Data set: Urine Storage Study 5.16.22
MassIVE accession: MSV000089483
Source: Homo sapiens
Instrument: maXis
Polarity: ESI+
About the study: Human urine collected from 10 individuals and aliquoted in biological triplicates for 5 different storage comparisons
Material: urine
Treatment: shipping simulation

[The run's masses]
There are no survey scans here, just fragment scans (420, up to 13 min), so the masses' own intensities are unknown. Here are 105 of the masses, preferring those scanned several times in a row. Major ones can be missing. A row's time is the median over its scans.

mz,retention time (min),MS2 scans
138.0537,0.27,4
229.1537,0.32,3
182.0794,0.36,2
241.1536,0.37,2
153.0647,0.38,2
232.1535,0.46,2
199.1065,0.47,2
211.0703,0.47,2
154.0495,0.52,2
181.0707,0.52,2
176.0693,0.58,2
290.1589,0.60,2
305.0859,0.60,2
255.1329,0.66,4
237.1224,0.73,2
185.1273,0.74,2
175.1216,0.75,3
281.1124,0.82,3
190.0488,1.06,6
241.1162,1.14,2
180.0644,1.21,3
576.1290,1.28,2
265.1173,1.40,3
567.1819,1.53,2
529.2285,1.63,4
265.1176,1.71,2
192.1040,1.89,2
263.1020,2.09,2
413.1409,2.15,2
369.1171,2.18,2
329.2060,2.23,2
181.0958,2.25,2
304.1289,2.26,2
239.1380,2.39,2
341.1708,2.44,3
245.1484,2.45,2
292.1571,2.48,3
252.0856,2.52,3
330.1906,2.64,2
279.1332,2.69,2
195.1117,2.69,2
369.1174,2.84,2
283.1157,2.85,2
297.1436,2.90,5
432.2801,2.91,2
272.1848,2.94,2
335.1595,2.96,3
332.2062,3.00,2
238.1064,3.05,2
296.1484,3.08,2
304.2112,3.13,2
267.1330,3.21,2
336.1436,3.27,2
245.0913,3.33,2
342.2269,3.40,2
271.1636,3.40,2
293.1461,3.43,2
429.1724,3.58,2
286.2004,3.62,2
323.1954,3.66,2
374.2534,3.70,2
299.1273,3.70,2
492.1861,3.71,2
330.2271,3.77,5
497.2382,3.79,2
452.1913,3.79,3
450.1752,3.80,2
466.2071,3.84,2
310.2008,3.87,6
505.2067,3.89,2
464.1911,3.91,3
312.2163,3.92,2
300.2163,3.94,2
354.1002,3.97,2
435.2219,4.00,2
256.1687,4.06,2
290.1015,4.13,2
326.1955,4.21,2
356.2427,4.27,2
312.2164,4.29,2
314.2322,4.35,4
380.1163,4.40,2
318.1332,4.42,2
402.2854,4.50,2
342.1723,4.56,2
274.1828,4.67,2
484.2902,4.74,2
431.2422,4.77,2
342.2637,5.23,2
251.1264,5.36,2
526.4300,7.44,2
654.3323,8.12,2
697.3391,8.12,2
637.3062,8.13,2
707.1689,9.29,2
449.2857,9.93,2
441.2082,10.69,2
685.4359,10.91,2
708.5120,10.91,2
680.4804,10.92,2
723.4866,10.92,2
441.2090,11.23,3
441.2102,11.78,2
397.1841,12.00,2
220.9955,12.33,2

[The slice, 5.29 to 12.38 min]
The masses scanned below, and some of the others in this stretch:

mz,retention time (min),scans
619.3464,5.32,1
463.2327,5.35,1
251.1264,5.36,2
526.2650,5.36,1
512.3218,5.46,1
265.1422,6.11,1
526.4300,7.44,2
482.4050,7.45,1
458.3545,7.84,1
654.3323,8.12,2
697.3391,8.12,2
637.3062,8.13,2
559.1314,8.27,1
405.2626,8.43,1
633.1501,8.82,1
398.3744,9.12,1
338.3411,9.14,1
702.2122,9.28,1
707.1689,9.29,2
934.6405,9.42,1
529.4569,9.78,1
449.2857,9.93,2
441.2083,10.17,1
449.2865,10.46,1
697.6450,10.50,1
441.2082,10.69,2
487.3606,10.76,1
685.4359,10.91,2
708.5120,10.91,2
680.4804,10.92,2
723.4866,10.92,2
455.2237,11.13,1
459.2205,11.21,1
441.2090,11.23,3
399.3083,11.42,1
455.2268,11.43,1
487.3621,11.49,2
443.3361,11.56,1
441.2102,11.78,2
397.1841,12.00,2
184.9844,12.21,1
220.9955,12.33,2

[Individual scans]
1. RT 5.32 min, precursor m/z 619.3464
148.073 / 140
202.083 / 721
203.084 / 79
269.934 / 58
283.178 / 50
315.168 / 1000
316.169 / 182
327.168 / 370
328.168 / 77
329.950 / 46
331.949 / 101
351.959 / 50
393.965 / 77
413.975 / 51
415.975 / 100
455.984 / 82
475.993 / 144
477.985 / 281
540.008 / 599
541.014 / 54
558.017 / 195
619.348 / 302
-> Tentatively Stercobilinogen, CCC1C(=O)NC(Cc2[nH]c(Cc3[nH]c(CC4NC(=O)C(C)C4CC)c(C)c3CCC(=O)O)c(CCC(=O)O)c2C)C1C (C33H48N4O6, [M+Na]+). This scan alone may not settle the call.
Peak formulas, by exact mass:
  283.178: C18H23N2O+
  202.083: C10H13NNaO2+
  148.073: C7H8N4+•
Ranked candidates for C33H48N4O6 [M+Na]+:
  Stercobilinogen, CCC1C(=O)NC(Cc2[nH]c(Cc3[nH]c(CC4NC(=O)C(C)C4CC)c(C)c3CCC(=O)O)c(CCC(=O)O)c2C)C1C, p=66%
  something else, p=34%

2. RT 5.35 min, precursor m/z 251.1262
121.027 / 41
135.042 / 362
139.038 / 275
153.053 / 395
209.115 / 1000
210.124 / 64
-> C14H19O4+; most likely C14H18O4 as [M+H]+. No structure assigned.
Peak formulas, by exact mass:
  209.115: C12H17O3+ (loss of C2H2O)
  153.053: C8H9O3+ (loss of C6H10O)
  139.038: C7H7O3+
  135.042: C8H7O2+
  121.027: C7H5O2+

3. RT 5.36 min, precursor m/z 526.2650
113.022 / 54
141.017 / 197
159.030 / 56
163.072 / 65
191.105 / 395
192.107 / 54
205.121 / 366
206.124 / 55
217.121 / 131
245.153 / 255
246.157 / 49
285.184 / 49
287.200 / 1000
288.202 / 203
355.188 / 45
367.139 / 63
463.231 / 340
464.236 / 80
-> C26H40NO10+; most likely C26H36O10 as [M+NH4]+. No structure assigned. Class: Prenol lipids.
Peak formulas, by exact mass:
  463.231: C25H35O8+ (loss of CH5NO2)
  285.184: C19H25O2+
  245.153: C16H21O2+
  217.121: C14H17O2+
  205.121: C13H17O2+
  191.105: C12H15O2+
  163.072: C10H11O2+
  141.017: C6H5O4+
  113.022: C5H5O3+

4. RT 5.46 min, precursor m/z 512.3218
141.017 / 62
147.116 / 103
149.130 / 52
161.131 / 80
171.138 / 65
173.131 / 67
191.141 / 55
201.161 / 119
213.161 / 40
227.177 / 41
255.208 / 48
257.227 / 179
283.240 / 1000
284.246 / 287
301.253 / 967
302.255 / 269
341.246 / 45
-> The ion is C27H46NO8+. This scan alone may not settle the call.

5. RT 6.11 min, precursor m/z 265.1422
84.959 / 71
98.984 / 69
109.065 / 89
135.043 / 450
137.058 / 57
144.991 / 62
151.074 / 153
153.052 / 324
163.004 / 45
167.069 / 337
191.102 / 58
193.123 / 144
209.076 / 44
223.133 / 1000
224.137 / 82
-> Best ion formula, uncertain: C15H21O4+. This ion alone may not settle the call.
Peak formulas, by exact mass:
  167.069: C9H11O3+ (loss of C6H10O)
  153.052: C8H9O3+
  151.074: C9H11O2+
  137.058: C8H9O2+
  135.043: C8H7O2+
  109.065: C7H9O+

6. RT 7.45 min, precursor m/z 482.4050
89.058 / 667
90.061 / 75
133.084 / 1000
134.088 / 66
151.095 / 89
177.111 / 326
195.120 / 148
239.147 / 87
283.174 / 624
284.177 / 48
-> C25H56NO7+; most likely C25H52O7 as [M+NH4]+. No structure assigned. Class: Organooxygen compounds.
Peak formulas, by exact mass:
  283.174: C12H27O7+
  239.147: C10H23O6+
  195.120: C8H19O5+
  151.095: C6H15O4+
Ranked candidates for C25H52O7 [M+NH4]+:
  CCCCCCCCCCCCCOCCOCCOCCOCCOCCOCCO, p=27%
  CCCCCCCCCCCC(C)OCCOCCOCCOCCOCCOCCO (in silico), p=8%
  something else, p=65%

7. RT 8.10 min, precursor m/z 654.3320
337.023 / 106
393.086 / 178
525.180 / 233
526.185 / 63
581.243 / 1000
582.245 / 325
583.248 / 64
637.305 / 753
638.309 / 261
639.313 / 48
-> No confident match or formula.

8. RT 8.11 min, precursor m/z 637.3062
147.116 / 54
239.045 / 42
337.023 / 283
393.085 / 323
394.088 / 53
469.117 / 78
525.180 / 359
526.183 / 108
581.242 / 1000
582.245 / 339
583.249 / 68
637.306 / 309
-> Mass differences fit C4H8 to 581.242. By mass alone: 147.116 C11H15+. Formula candidates: C29H49O15+, score 0.39.

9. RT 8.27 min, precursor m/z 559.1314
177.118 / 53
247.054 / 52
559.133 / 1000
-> Likely siloxane background ion. This scan alone may not settle the call.

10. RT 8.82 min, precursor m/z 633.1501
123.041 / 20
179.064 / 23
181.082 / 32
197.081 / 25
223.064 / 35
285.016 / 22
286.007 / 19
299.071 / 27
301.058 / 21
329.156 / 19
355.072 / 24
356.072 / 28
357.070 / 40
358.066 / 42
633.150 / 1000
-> Likely siloxane background ion. This scan alone may not settle the call.

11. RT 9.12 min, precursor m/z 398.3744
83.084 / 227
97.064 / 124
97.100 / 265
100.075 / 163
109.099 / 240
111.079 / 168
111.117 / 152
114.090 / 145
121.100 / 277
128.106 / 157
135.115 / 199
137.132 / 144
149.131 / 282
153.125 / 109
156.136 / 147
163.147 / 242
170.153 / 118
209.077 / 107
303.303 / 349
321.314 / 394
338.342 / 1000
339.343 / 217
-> By mass alone: 163.147 C12H19+, 149.131 C11H17+, 137.132 C10H17+, 121.100 C9H13+, 111.117 C8H15+, 100.075 C5H10NO+, 97.100 C7H13+, 97.064 C6H9O+, 83.084 C6H11+.

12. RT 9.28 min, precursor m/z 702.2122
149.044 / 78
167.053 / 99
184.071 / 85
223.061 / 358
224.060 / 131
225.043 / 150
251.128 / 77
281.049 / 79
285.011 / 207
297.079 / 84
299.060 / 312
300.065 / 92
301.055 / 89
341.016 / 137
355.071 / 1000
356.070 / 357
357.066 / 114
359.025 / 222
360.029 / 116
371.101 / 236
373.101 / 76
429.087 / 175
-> Likely siloxane background ion.

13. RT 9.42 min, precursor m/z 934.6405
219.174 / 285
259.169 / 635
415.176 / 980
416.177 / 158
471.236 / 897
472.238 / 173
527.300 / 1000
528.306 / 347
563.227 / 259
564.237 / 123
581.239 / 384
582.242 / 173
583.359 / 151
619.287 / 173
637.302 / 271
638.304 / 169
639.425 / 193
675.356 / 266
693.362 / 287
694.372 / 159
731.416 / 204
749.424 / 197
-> Best ion formula, uncertain: C56H88NO10+. This scan alone may not settle the call.
Peak formulas, by exact mass:
  638.304: C36H46O10+•
  583.359: C35H51O7+
  415.176: C26H25NO4+•

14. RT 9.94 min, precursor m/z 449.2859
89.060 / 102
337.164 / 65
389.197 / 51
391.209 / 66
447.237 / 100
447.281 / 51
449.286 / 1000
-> Best ion formula, uncertain: C24H42NaO6+. This ion alone may not settle the call.

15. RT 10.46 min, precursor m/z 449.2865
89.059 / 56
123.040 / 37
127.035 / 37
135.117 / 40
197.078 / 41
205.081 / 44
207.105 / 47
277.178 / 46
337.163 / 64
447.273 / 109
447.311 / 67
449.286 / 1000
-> C24H42NaO6+; most likely C24H42O6 as [M+Na]+. No structure assigned. This ion alone may not settle the call.
Peak formulas, by exact mass:
  449.286: C24H42NaO6+ precursor
  277.178: C17H25O3+
  205.081: C10H14NaO3+
  135.117: C10H15+
  127.035: C4H8NaO3+
  123.040: C5H8NaO2+

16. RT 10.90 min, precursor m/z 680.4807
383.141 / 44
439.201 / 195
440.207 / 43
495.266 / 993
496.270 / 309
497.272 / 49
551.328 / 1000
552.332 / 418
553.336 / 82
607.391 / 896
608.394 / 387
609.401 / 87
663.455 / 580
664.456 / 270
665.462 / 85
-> Best ion formula, uncertain: C42H67NO4P+.

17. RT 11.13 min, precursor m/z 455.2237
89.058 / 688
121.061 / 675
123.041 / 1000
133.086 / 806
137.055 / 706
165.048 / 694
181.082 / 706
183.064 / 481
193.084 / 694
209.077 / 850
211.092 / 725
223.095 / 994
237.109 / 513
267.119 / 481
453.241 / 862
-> Best ion formula, uncertain: C23H31N6O2S+. This scan alone may not settle the call.
Peak formulas, by exact mass:
  267.119: C18H19S+
  237.109: C6H17N6O2S+
  211.092: C7H11N6O2+
  209.077: C7H9N6O2+
  181.082: C6H9N6O+
  123.041: C5H5N3O+•
  121.061: C6H7N3+•

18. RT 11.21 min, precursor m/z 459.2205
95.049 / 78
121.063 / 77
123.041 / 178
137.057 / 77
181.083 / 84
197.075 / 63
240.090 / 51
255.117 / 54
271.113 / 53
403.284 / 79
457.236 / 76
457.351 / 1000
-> Reads as magnesium adduct ion (MgC16H38N3O8Cl+). This scan alone may not settle the call.

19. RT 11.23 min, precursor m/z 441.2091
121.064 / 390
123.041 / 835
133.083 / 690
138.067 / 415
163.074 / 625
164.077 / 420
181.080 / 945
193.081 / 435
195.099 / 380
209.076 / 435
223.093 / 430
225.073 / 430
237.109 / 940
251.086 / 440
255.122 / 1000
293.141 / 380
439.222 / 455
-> Best ion formula, uncertain: C20H34NaO9+. This scan alone may not settle the call.
Peak formulas, by exact mass:
  251.086: C11H16NaO5+
  225.073: C11H13O5+
  209.076: C9H14NaO4+
  195.099: C11H15O3+
  193.081: C9H14NaO3+
  181.080: C8H14NaO3+
  163.074: C10H11O2+
  138.067: C8H10O2+•
  123.041: C5H8NaO2+
  121.064: C8H9O+

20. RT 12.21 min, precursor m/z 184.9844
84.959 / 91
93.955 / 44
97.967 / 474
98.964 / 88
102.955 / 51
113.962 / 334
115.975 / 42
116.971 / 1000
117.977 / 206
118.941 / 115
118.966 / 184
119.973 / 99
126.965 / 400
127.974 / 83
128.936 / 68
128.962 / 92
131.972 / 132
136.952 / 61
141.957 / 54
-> Likely inorganic or metal-containing ion.

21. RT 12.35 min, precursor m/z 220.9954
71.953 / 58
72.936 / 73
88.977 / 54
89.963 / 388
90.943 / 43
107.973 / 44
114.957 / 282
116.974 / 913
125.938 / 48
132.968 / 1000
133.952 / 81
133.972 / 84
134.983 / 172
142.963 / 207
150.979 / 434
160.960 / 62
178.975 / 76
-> Likely inorganic or metal-containing ion.

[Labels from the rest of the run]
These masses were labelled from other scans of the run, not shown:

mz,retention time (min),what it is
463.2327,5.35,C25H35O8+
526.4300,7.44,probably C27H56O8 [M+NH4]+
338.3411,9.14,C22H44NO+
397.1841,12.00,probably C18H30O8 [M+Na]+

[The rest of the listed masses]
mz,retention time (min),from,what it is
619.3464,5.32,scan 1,"tentatively Stercobilinogen, C33H48N4O6 [M+Na]+"
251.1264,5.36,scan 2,probably C14H18O4 [M+H]+
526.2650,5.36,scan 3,probably C26H36O10 [M+NH4]+
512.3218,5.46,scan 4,probably C27H46NO8+
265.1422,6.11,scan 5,tentatively C15H21O4+
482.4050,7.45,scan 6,probably C25H52O7 [M+NH4]+
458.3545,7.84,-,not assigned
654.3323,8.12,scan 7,not assigned
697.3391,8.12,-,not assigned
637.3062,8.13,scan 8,not assigned
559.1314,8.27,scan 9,probably a siloxane background ion
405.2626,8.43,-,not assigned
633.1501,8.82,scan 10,probably a siloxane background ion
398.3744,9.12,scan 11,not assigned
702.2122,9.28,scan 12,probably a siloxane background ion
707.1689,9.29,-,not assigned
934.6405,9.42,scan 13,tentatively C56H88NO10+
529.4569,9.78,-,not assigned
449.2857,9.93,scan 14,tentatively C24H42NaO6+
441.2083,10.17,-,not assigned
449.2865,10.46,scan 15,probably C24H42O6 [M+Na]+
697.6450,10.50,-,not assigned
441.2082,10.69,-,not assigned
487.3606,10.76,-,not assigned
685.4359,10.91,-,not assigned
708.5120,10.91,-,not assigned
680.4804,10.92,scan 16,tentatively C42H67NO4P+
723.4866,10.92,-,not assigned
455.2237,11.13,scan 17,tentatively C23H31N6O2S+
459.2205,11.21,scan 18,probably a magnesium adduct ion
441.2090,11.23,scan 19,tentatively C20H34NaO9+
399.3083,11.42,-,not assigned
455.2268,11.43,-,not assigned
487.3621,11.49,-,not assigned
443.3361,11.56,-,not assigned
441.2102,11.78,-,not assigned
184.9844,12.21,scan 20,probably an inorganic or metal-containing ion
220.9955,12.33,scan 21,probably an inorganic or metal-containing ion